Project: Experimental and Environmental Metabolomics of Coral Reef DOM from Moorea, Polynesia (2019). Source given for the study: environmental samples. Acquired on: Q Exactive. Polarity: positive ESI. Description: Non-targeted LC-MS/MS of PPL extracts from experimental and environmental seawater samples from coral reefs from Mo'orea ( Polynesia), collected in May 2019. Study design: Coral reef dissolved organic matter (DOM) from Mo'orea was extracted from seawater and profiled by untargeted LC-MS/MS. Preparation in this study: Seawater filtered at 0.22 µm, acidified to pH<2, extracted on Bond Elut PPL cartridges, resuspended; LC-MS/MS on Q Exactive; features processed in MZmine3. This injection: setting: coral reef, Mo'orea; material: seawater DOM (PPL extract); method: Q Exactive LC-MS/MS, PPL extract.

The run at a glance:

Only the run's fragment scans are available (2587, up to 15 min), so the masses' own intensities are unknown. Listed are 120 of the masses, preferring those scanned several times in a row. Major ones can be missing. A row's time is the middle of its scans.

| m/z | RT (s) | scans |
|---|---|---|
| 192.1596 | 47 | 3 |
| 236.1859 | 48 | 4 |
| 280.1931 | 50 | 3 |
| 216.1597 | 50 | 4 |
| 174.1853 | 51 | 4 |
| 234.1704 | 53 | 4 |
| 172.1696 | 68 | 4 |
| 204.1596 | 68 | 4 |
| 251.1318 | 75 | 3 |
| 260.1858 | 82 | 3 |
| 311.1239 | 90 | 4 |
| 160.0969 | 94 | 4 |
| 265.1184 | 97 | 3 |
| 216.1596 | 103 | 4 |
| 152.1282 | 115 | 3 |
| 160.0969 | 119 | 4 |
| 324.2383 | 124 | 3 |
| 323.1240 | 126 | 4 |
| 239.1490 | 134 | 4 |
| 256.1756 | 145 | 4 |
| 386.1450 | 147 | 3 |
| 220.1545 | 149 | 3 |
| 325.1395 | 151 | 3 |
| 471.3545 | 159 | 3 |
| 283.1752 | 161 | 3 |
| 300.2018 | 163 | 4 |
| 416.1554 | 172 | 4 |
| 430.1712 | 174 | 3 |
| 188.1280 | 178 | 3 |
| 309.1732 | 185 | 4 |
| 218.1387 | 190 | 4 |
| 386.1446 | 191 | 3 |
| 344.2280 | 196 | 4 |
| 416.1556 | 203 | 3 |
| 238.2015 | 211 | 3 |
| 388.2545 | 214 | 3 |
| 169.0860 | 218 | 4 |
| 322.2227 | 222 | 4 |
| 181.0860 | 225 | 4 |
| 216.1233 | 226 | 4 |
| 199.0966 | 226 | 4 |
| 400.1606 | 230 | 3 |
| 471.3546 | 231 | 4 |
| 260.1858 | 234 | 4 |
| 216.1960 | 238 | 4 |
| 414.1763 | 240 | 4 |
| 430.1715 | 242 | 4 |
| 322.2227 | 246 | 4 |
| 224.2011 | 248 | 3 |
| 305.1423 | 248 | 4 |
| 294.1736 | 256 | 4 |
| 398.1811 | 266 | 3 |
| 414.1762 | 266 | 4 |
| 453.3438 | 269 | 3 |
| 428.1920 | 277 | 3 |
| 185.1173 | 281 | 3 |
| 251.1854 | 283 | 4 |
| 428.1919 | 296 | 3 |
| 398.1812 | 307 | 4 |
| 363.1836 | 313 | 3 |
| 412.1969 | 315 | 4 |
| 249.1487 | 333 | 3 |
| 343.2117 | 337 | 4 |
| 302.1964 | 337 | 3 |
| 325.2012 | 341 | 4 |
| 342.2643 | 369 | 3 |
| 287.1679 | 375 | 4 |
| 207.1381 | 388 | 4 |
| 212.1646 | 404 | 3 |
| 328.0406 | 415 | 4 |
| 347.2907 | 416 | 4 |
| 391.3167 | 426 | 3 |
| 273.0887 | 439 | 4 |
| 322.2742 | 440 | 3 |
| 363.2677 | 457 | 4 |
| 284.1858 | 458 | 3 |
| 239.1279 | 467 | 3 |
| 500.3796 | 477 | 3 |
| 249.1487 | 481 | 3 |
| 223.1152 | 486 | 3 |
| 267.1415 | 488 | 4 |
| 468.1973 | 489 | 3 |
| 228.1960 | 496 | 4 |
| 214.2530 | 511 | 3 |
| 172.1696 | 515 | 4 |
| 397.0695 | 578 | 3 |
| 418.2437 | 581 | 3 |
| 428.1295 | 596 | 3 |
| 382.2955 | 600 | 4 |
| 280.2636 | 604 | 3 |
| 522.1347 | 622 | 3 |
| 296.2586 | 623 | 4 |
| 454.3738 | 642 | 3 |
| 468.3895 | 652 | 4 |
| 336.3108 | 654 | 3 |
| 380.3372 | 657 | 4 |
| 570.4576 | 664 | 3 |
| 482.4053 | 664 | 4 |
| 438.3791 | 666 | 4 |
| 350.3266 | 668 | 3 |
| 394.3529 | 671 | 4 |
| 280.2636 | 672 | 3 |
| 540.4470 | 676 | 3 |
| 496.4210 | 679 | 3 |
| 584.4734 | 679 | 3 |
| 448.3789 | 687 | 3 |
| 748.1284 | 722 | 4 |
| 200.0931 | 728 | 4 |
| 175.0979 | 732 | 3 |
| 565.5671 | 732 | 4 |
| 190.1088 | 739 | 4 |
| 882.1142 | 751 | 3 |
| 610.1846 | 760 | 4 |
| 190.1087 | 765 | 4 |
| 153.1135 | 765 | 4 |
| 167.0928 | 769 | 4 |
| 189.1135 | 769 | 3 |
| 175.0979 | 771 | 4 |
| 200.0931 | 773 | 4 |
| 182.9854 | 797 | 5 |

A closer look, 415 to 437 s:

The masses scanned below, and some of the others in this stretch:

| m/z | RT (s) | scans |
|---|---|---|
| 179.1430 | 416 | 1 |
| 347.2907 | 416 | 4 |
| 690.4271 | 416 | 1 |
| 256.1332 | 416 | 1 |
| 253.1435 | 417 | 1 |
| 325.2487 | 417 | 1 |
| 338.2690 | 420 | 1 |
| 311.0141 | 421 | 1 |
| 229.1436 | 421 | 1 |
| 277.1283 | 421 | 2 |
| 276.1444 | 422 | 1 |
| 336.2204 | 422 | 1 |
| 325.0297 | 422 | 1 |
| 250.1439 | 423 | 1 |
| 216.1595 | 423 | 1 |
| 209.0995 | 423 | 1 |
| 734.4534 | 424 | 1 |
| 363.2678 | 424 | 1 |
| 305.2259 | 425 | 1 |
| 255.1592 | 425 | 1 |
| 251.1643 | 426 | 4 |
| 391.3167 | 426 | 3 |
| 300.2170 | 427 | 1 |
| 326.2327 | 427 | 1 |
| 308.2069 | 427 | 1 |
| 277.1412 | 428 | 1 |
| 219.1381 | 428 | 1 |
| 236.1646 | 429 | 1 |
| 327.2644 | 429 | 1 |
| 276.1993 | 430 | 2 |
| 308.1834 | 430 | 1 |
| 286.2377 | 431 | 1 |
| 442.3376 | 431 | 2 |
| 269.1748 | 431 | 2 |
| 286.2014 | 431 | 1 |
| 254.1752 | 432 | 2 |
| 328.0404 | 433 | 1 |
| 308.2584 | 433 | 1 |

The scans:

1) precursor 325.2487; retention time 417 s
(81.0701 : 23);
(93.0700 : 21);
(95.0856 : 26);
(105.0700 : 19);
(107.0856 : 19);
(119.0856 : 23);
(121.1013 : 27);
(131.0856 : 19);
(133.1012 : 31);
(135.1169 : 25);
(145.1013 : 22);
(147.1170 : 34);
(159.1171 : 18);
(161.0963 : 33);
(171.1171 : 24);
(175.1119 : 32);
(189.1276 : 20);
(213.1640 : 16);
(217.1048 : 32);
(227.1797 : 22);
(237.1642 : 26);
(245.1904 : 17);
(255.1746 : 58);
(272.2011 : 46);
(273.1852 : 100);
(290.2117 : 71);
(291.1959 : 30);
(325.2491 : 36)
Ion C18H33N2O3+, likely [M+H]+ of C18H32N2O3; structure open. A better scan would help confirm this. Confidence 0.86.
Peak assignments: 81.0701 = C6H9+; 93.0700 = C7H9+; 95.0856 = C7H11+; 105.0700 = C8H9+; 107.0856 = C8H11+; 119.0856 = C9H11+; 121.1013 = C9H13+; 131.0856 = C10H11+; 133.1012 = C10H13+ (C8H20N2O3 lost); 135.1169 = C10H15+ (C8H18N2O3 lost); 145.1013 = C11H13+; 147.1170 = C11H15+ (C7H18N2O3 lost); 159.1171 = C12H15+; 161.0963 = C11H13O+; 171.1171 = C13H15+; 175.1119 = C12H15O+; 213.1640 = C16H21+; 227.1797 = C17H23+; 245.1904 = C17H25O+; 272.2011 = C18H26NO+ (2 H2O + NH3 lost); 290.2117 = C18H28NO2+ (H2O + NH3 lost); 325.2491 = C18H33N2O3+ (precursor)

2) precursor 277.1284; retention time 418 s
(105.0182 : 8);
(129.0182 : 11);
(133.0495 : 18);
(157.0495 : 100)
Level 2: Triethyl citrate | C12H20O7 | [M+H]+ | CCOC(=O)CC(O)(CC(=O)OCC)C(=O)OCC. (Organic acids and derivatives / Carboxylic acids and derivatives).
Peak assignments: 105.0182 = C3H5O4+ (C9H16O3 lost); 129.0182 = C5H5O4+ (C7H16O3 lost); 133.0495 = C5H9O4+ (C7H12O3 lost); 157.0495 = C7H9O4+ (C5H12O3 lost)

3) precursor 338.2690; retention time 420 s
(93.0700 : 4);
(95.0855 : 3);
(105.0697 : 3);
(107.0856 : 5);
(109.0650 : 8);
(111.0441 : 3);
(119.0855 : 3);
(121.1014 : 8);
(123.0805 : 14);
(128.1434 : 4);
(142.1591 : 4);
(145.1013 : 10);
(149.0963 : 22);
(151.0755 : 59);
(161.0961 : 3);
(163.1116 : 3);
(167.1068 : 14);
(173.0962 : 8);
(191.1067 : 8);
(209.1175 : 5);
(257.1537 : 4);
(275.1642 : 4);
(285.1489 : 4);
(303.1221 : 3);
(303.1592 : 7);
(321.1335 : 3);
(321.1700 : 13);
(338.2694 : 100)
Ion formula probably C20H36NO3+. Confidence 0.59.
Peak assignments: 93.0700 = C7H9+; 95.0855 = C7H11+; 105.0697 = C8H9+; 107.0856 = C8H11+; 109.0650 = C7H9O+; 111.0441 = C6H7O2+; 119.0855 = C9H11+; 121.1014 = C9H13+; 123.0805 = C8H11O+; 128.1434 = C8H18N+; 142.1591 = C9H20N+ (C11H16O3 lost); 145.1013 = C11H13+; 149.0963 = C10H13O+ (C10H23NO2 lost); 151.0755 = C9H11O2+ (C11H25NO lost); 161.0961 = C11H13O+; 163.1116 = C11H15O+ (C9H21NO2 lost); 167.1068 = C10H15O2+ (C10H21NO lost); 173.0962 = C12H13O+; 209.1175 = C12H17O3+ (C8H19N lost); 338.2694 = C20H36NO3+ (precursor)

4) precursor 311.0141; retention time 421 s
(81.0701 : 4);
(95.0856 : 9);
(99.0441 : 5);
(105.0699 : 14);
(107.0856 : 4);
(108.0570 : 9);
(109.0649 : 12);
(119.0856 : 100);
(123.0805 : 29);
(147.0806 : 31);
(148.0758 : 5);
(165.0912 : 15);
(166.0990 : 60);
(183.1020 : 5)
By mass alone: 109.0649 C7H9O+, 105.0699 C8H9+, 99.0441 C5H7O2+, 95.0856 C7H11+.

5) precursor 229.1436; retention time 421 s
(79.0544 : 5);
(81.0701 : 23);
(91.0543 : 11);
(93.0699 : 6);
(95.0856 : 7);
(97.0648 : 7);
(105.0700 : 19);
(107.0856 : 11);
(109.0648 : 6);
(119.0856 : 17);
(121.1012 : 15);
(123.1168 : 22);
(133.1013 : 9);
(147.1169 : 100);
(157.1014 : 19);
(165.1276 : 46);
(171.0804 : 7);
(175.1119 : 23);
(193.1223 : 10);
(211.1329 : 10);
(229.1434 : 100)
Level 3: C12H20O4 | [M+H]+ | FA 12:2;O2 or isomer. Class: fatty acid.
Peak assignments: 79.0544 = C6H7+ (C6H14O4 lost); 81.0701 = C6H9+ (C6H12O4 lost); 91.0543 = C7H7+; 93.0699 = C7H9+ (C5H12O4 lost); 95.0856 = C7H11+ (C5H10O4 lost); 97.0648 = C6H9O+ (C6H12O3 lost); 105.0700 = C8H9+; 107.0856 = C8H11+ (C4H10O4 lost); 109.0648 = C7H9O+ (C5H12O3 lost); 119.0856 = C9H11+; 121.1012 = C9H13+ (C3H8O4 lost); 123.1168 = C9H15+ (C3H6O4 lost); 133.1013 = C10H13+; 147.1169 = C11H15+; 157.1014 = C12H13+; 165.1276 = C11H17O+ (CH2O2 + H2O lost); 175.1119 = C12H15O+ (3 H2O lost); 193.1223 = C12H17O2+ (2 H2O lost); 229.1434 = C12H21O4+ (precursor)

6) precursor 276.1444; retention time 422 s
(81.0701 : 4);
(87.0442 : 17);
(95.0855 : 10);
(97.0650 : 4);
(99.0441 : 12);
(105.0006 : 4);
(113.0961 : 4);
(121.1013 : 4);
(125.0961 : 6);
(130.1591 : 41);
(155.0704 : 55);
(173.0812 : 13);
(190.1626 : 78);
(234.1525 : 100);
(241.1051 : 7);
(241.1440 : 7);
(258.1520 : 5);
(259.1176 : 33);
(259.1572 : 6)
The ion is C12H22NO6+. A better scan would help confirm this.

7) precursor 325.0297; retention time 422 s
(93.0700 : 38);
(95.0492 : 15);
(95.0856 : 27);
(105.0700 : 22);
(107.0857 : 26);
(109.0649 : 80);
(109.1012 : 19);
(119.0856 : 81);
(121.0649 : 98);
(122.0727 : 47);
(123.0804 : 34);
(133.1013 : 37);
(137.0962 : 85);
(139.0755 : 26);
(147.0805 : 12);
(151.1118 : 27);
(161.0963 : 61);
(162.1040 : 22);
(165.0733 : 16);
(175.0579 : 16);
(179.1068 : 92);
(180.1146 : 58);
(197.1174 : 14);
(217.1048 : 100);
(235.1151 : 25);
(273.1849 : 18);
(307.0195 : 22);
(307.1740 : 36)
Losses from the precursor: H2O to 307.0195. By mass alone: 123.0804 C8H11O+, 121.0649 C8H9O+, 119.0856 C9H11+, 109.1012 C8H13+, 109.0649 C7H9O+, 107.0857 C8H11+, 105.0700 C8H9+, 95.0856 C7H11+, 95.0492 C6H7O+, 93.0700 C7H9+.

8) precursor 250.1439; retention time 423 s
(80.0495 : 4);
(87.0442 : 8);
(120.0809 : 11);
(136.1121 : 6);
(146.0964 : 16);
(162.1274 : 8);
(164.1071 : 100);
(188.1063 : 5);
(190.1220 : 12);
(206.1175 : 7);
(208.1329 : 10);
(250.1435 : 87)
The ion is C14H20NO3+. Confidence 1.00.
Peak assignments: 80.0495 = C5H6N+ (C9H14O3 lost); 87.0442 = C4H7O2+ (C10H13NO lost); 120.0809 = C8H10N+ (C6H10O3 lost); 136.1121 = C9H14N+ (C5H6O3 lost); 146.0964 = C10H12N+ (C4H8O3 lost); 162.1274 = C11H16N+ (C3H4O3 lost); 164.1071 = C10H14NO+ (C4H6O2 lost); 188.1063 = C12H14NO+ (C2H6O2 lost); 190.1220 = C12H16NO+ (C2H4O2 lost); 206.1175 = C12H16NO2+ (C2H4O lost); 208.1329 = C12H18NO2+ (C2H2O lost); 250.1435 = C14H20NO3+ (precursor)

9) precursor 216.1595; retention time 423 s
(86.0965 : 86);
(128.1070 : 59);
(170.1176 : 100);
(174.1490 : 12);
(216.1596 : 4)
Best structure, with high confidence: Ethyl 3-(N-butylacetamido)propionate, CCCCN(CCC(=O)OCC)C(C)=O (C11H21NO3, [M+H]+). Confidence 0.96. Likely class: Carboxylic acids and derivatives.
Candidates for C11H21NO3 [M+H]+, with the chance of each: Ethyl 3-(N-butylacetamido)propionate, CCCCN(CCC(=O)OCC)C(C)=O: 0.96; something else: 0.04
Peak assignments: 86.0965 = C5H12N+ (C6H10O3 lost); 128.1070 = C7H14NO+ from *CN(CCCC)C(C)=O; 170.1176 = C9H16NO2+ (C2H6O lost); 174.1490 = C9H20NO2+ (C2H2O lost); 216.1596 = C11H22NO3+ (precursor)

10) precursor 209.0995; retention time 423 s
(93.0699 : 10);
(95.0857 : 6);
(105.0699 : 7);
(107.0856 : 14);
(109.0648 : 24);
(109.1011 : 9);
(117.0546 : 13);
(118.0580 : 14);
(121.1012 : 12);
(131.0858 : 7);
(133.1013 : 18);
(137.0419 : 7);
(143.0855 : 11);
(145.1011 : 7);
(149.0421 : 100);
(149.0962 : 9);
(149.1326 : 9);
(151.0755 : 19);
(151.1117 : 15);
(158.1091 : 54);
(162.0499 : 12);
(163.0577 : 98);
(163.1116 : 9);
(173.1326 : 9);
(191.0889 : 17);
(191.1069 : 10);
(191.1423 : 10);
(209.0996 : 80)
Ion C12H17OS+, likely [M+H]+ of C12H16OS; structure open. Confidence 0.70.
Peak assignments: 93.0699 = C7H9+ (C5H8OS lost); 95.0857 = C7H11+ (C5H6OS lost); 105.0699 = C8H9+ (C4H8OS lost); 107.0856 = C8H11+ (C4H6OS lost); 109.0648 = C7H9O+ (C5H8S lost); 109.1011 = C8H13+ (C4H4OS lost); 121.1012 = C9H13+ (C3H4OS lost); 131.0858 = C10H11+ (C2H6OS lost); 133.1013 = C10H13+ (C2H4OS lost); 137.0419 = C8H9S+ (C4H8O lost); 143.0855 = C11H11+; 145.1011 = C11H13+ (CH4OS lost); 149.0421 = C9H9S+ (C3H8O lost); 149.0962 = C10H13O+ (C2H4S lost); 149.1326 = C11H17+ (COS lost); 151.1117 = C10H15O+ (C2H2S lost); 158.1091 = C12H14+•; 162.0499 = C10H10S+•; 163.0577 = C10H11S+ (C2H6O lost); 163.1116 = C11H15O+ (CH2S lost); 191.0889 = C12H15S+ (H2O lost); 209.0996 = C12H17OS+ (precursor)

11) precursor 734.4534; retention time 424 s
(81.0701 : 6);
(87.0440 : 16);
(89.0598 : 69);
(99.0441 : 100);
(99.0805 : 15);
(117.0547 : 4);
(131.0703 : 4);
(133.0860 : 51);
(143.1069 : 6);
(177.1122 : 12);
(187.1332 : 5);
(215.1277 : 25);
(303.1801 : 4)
Ion C33H68NO16+, likely [M+NH4]+ of C33H64O16; structure open. Confidence 0.97.
Peak assignments: 81.0701 = C6H9+; 87.0440 = C4H7O2+; 89.0598 = C4H9O2+; 99.0441 = C5H7O2+; 99.0805 = C6H11O+; 117.0547 = C5H9O3+; 131.0703 = C6H11O3+; 133.0860 = C6H13O3+; 143.1069 = C8H15O2+; 177.1122 = C8H17O4+; 187.1332 = C10H19O3+; 215.1277 = C11H19O4+; 303.1801 = C15H27O6+

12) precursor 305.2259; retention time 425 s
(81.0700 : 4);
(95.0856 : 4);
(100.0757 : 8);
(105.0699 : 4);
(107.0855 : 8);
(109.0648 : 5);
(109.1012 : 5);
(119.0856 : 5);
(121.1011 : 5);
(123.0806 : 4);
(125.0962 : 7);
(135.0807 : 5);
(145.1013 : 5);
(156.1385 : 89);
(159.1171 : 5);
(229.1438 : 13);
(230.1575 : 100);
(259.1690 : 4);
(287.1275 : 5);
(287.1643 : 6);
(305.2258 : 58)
Ion formula probably C15H33N2O2S+. Confidence 0.75.
Peak assignments: 81.0700 = C6H9+; 95.0856 = C7H11+; 100.0757 = C5H10NO+; 105.0699 = C8H9+; 107.0855 = C8H11+; 109.0648 = C7H9O+; 109.1012 = C8H13+; 119.0856 = C9H11+; 121.1011 = C9H13+; 123.0806 = C8H11O+; 125.0962 = C8H13O+; 135.0807 = C9H11O+; 145.1013 = C11H13+; 156.1385 = C9H18NO+ (C6H15NOS lost); 159.1171 = C12H15+; 230.1575 = C12H24NOS+ (C3H9NO lost); 305.2258 = C15H33N2O2S+ (precursor)

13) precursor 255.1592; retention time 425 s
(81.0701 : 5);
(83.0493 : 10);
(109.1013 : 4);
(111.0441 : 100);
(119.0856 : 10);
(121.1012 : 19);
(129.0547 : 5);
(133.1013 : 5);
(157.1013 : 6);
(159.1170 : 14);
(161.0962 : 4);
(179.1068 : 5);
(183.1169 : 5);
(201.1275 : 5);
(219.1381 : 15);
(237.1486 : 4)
The ion is C14H23O4+. Confidence 1.00.
Peak assignments: 81.0701 = C6H9+ (C8H14O4 lost); 83.0493 = C5H7O+ (C9H16O3 lost); 109.1013 = C8H13+ (C6H10O4 lost); 111.0441 = C6H7O2+ (C8H16O2 lost); 119.0856 = C9H11+ (C5H12O4 lost); 121.1012 = C9H13+ (C5H10O4 lost); 129.0547 = C6H9O3+ (C8H14O lost); 133.1013 = C10H13+ (C4H10O4 lost); 157.1013 = C12H13+; 159.1170 = C12H15+; 161.0962 = C11H13O+; 179.1068 = C11H15O2+ (C3H8O2 lost); 183.1169 = C14H15+; 201.1275 = C14H17O+ (3 H2O lost); 219.1381 = C14H19O2+ (2 H2O lost); 237.1486 = C14H21O3+ (H2O lost)

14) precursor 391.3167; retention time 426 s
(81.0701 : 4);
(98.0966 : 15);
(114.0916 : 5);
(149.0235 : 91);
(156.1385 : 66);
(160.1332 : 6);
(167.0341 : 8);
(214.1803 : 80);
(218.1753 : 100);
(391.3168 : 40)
By mass alone: 160.1332 C8H18NO2+, 156.1385 C9H18NO+, 98.0966 C6H12N+.

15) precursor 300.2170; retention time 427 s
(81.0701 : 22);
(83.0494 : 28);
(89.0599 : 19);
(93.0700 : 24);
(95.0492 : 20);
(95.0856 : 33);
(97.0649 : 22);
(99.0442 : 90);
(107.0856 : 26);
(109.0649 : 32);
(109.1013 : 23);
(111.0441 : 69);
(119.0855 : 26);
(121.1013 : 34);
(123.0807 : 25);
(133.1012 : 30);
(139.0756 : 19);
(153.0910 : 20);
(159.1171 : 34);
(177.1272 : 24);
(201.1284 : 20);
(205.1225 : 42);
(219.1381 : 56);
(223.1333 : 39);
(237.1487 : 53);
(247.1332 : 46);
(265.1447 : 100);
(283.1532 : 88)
Ion formula probably C16H30NO4+. A better scan would help confirm this. Confidence 0.70.
Peak assignments: 81.0701 = C6H9+; 83.0494 = C5H7O+; 93.0700 = C7H9+; 95.0492 = C6H7O+; 95.0856 = C7H11+; 97.0649 = C6H9O+; 99.0442 = C5H7O2+; 107.0856 = C8H11+ (C8H19NO4 lost); 109.0649 = C7H9O+ (C9H21NO3 lost); 109.1013 = C8H13+ (C8H17NO4 lost); 111.0441 = C6H7O2+ (C10H23NO2 lost); 119.0855 = C9H11+; 121.1013 = C9H13+ (C7H17NO4 lost); 123.0807 = C8H11O+ (C8H19NO3 lost); 133.1012 = C10H13+; 139.0756 = C8H11O2+ (C8H19NO2 lost); 153.0910 = C9H13O2+ (C7H17NO2 lost); 159.1171 = C12H15+; 201.1284 = C14H17O+; 205.1225 = C13H17O2+; 219.1381 = C14H19O2+; 223.1333 = C13H19O3+; 237.1487 = C14H21O3+

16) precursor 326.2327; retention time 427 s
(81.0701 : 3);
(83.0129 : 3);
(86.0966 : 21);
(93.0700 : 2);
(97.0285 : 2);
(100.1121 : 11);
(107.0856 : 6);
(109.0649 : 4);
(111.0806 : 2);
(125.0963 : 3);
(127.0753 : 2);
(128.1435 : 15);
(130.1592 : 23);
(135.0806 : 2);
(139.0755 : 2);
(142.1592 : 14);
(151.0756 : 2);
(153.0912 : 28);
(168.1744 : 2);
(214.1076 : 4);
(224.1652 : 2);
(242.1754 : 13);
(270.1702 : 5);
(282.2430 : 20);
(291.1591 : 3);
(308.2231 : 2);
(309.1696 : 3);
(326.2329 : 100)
Ion C18H32NO4+, likely [M+H]+ of C18H31NO4; structure open. Confidence 0.86.
Peak assignments: 81.0701 = C6H9+; 83.0129 = C4H3O2+; 86.0966 = C5H12N+; 93.0700 = C7H9+; 97.0285 = C5H5O2+; 100.1121 = C6H14N+; 107.0856 = C8H11+; 109.0649 = C7H9O+; 111.0806 = C7H11O+; 125.0963 = C8H13O+; 127.0753 = C7H11O2+ (C11H21NO2 lost); 128.1435 = C8H18N+ (C10H14O4 lost); 130.1592 = C8H20N+ (C10H12O4 lost); 135.0806 = C9H11O+ (C9H21NO3 lost); 139.0755 = C8H11O2+ (C10H21NO2 lost); 142.1592 = C9H20N+ (C9H12O4 lost); 151.0756 = C9H11O2+ (C9H21NO2 lost); 153.0912 = C9H13O2+ (C9H19NO2 lost); 168.1744 = C11H22N+ (C7H10O4 lost); 214.1076 = C10H16NO4+ (C8H16 lost); 224.1652 = C13H22NO2+ (C5H10O2 lost); 242.1754 = C13H24NO3+ (C5H8O lost); 270.1702 = C14H24NO4+ (C4H8 lost); 282.2430 = C17H32NO2+ (CO2 lost); 308.2231 = C18H30NO3+ (H2O lost); 326.2329 = C18H32NO4+ (precursor)

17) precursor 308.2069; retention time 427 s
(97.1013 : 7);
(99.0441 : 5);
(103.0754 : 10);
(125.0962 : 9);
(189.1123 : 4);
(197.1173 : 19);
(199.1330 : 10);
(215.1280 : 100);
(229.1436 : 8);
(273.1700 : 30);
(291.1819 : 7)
Ion C14H30NO6+, likely [M+NH4]+ of C14H26O6; structure open. Confidence 1.00. Likely class: Hydroxy acids and derivatives.
Candidates for C14H26O6 [M+NH4]+, with the chance of each: COCCOCCOC(=O)CCCCCCCC(=O)O (in silico): 0.13; something else: 0.87
Peak assignments: 97.1013 = C7H13+; 99.0441 = C5H7O2+; 103.0754 = C5H11O2+; 125.0962 = C8H13O+; 189.1123 = C9H17O4+ (C5H13NO2 lost); 197.1173 = C11H17O3+; 199.1330 = C11H19O3+; 215.1280 = C11H19O4+; 229.1436 = C12H21O4+; 273.1700 = C14H25O5+ (H2O + NH3 lost)

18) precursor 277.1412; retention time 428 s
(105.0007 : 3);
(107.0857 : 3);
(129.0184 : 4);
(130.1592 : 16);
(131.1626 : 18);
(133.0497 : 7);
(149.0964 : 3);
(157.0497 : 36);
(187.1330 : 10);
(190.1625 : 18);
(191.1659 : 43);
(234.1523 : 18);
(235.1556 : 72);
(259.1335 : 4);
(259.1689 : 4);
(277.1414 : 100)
Ion formula probably C14H22NaO4+. A better scan would help confirm this.

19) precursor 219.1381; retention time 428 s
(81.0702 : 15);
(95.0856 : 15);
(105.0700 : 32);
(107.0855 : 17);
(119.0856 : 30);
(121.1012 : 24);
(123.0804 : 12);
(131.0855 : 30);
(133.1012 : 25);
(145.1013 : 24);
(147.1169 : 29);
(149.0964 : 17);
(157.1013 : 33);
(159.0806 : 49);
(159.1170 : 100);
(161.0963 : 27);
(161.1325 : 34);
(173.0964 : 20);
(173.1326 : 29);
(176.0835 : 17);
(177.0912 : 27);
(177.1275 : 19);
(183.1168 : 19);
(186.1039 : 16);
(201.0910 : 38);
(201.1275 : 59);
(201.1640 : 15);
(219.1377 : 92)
The ion is C14H19O2+. Confidence 1.00.
Peak assignments: 81.0702 = C6H9+ (C8H10O2 lost); 95.0856 = C7H11+ (C7H8O2 lost); 105.0700 = C8H9+ (C6H10O2 lost); 107.0855 = C8H11+ (C6H8O2 lost); 119.0856 = C9H11+ (C5H8O2 lost); 121.1012 = C9H13+ (C5H6O2 lost); 123.0804 = C8H11O+ (C6H8O lost); 131.0855 = C10H11+ (C4H8O2 lost); 133.1012 = C10H13+ (C4H6O2 lost); 145.1013 = C11H13+ (C3H6O2 lost); 147.1169 = C11H15+ (C3H4O2 lost); 149.0964 = C10H13O+ (C4H6O lost); 157.1013 = C12H13+ (C2H6O2 lost); 159.0806 = C11H11O+ (C3H8O lost); 159.1170 = C12H15+ (C2H4O2 lost); 161.0963 = C11H13O+ (C3H6O lost); 161.1325 = C12H17+ (C2H2O2 lost); 173.0964 = C12H13O+ (C2H6O lost); 173.1326 = C13H17+ (CH2O2 lost); 176.0835 = C11H12O2+•; 177.0912 = C11H13O2+ (C3H6 lost); 177.1275 = C12H17O+ (C2H2O lost); 183.1168 = C14H15+ (2 H2O lost); 186.1039 = C13H14O+•; 201.1275 = C14H17O+ (H2O lost); 219.1377 = C14H19O2+ (precursor)

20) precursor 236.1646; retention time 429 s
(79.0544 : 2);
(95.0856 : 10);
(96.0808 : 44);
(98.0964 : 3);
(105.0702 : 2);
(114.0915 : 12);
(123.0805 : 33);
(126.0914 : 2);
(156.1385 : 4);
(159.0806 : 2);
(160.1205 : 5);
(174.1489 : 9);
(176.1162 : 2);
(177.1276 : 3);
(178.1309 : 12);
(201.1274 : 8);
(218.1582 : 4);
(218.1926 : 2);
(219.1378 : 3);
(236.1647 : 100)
The ion is C14H22NO2+. Confidence 0.99.
Peak assignments: 79.0544 = C6H7+ (C8H15NO2 lost); 95.0856 = C7H11+ (C7H11NO2 lost); 96.0808 = C6H10N+ (C8H12O2 lost); 98.0964 = C6H12N+ (C8H10O2 lost); 105.0702 = C8H9+ (C6H13NO2 lost); 114.0915 = C6H12NO+ (C8H10O lost); 123.0805 = C8H11O+ (C6H11NO lost); 126.0914 = C7H12NO+ (C7H10O lost); 156.1385 = C9H18NO+ (C5H4O lost); 159.0806 = C11H11O+; 177.1276 = C12H17O+ (C2H5NO lost); 201.1274 = C14H17O+ (H2O + NH3 lost); 219.1378 = C14H19O2+ (NH3 lost); 236.1647 = C14H22NO2+ (precursor)

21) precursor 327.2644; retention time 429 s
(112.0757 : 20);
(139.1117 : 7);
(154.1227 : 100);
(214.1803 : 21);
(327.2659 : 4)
The ion is C18H35N2O3+. Confidence 0.97.
Peak assignments: 112.0757 = C6H10NO+; 139.1117 = C9H15O+ (C9H20N2O2 lost); 154.1227 = C9H16NO+ (C9H19NO2 lost); 214.1803 = C12H24NO2+ (C6H11NO lost); 327.2659 = C18H35N2O3+ (precursor)

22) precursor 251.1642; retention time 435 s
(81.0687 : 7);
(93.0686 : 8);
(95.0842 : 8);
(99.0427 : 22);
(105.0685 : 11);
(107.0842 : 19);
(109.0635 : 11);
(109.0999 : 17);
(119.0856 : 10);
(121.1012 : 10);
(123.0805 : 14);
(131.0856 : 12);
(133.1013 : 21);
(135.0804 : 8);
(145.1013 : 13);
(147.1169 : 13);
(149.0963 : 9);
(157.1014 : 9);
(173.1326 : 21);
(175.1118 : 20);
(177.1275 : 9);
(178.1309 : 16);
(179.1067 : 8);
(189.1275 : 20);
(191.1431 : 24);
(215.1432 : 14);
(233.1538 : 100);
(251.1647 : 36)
The ion is C15H23O3+. Confidence 1.00.
Peak assignments: 119.0856 = C9H11+ (C6H12O3 lost); 121.1012 = C9H13+ (C6H10O3 lost); 123.0805 = C8H11O+ (C7H12O2 lost); 131.0856 = C10H11+ (C5H12O3 lost); 133.1013 = C10H13+ (C5H10O3 lost); 135.0804 = C9H11O+ (C6H12O2 lost); 145.1013 = C11H13+ (C4H10O3 lost); 147.1169 = C11H15+ (C4H8O3 lost); 149.0963 = C10H13O+ (C5H10O2 lost); 157.1014 = C12H13+; 173.1326 = C13H17+ (C2H6O3 lost); 175.1118 = C12H15O+ (C3H8O2 lost); 177.1275 = C12H17O+ (C3H6O2 lost); 179.1067 = C11H15O2+ (C4H8O lost); 189.1275 = C13H17O+ (C2H6O2 lost); 191.1431 = C13H19O+ (C2H4O2 lost); 215.1432 = C15H19O+ (2 H2O lost); 233.1538 = C15H21O2+ (H2O lost); 251.1647 = C15H23O3+ (precursor)

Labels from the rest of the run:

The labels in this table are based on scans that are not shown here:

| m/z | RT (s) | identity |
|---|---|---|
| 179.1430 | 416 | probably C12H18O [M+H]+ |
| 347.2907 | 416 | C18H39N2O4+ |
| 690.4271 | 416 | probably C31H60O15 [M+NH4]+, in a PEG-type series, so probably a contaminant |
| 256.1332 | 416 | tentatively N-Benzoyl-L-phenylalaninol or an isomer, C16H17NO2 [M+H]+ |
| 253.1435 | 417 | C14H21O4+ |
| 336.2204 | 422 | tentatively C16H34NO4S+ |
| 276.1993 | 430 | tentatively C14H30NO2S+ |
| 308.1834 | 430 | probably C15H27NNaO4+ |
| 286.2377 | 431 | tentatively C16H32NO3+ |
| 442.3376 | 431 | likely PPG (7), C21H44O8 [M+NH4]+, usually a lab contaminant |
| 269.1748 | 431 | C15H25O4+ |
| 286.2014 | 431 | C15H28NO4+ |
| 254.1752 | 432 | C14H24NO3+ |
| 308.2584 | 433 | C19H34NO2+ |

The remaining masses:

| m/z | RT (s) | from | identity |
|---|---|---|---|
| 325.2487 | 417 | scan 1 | probably C18H32N2O3 [M+H]+ |
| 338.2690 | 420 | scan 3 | tentatively C20H36NO3+ |
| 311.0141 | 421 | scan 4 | unlabelled |
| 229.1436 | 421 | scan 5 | tentatively FA 12:2;O2 or an isomer, C12H20O4 [M+H]+ |
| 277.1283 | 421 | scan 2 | putatively Triethyl citrate, C12H20O7 [M+H]+, usually a lab contaminant |
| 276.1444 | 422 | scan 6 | probably C12H22NO6+ |
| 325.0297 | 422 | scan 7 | unlabelled |
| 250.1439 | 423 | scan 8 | C14H20NO3+ |
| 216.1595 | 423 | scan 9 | Ethyl 3-(N-butylacetamido)propionate, C11H21NO3 [M+H]+ |
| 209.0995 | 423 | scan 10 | probably C12H16OS [M+H]+ |
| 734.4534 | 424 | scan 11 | probably C33H64O16 [M+NH4]+, in a PEG-type series, so probably a contaminant |
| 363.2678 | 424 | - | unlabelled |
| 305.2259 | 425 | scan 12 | tentatively C15H33N2O2S+ |
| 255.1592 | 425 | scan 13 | C14H23O4+ |
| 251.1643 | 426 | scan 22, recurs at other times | C15H23O3+ (perhaps background, or a peak's tail) |
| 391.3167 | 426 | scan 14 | unlabelled |
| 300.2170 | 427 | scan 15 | tentatively C16H30NO4+ |
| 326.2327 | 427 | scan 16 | probably C18H31NO4 [M+H]+ |
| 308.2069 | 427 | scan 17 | probably C14H26O6 [M+NH4]+ |
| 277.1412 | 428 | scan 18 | tentatively C14H22NaO4+ |
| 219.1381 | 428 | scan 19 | C14H19O2+ |
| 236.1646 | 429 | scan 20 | C14H22NO2+ |
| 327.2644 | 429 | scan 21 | C18H35N2O3+ |
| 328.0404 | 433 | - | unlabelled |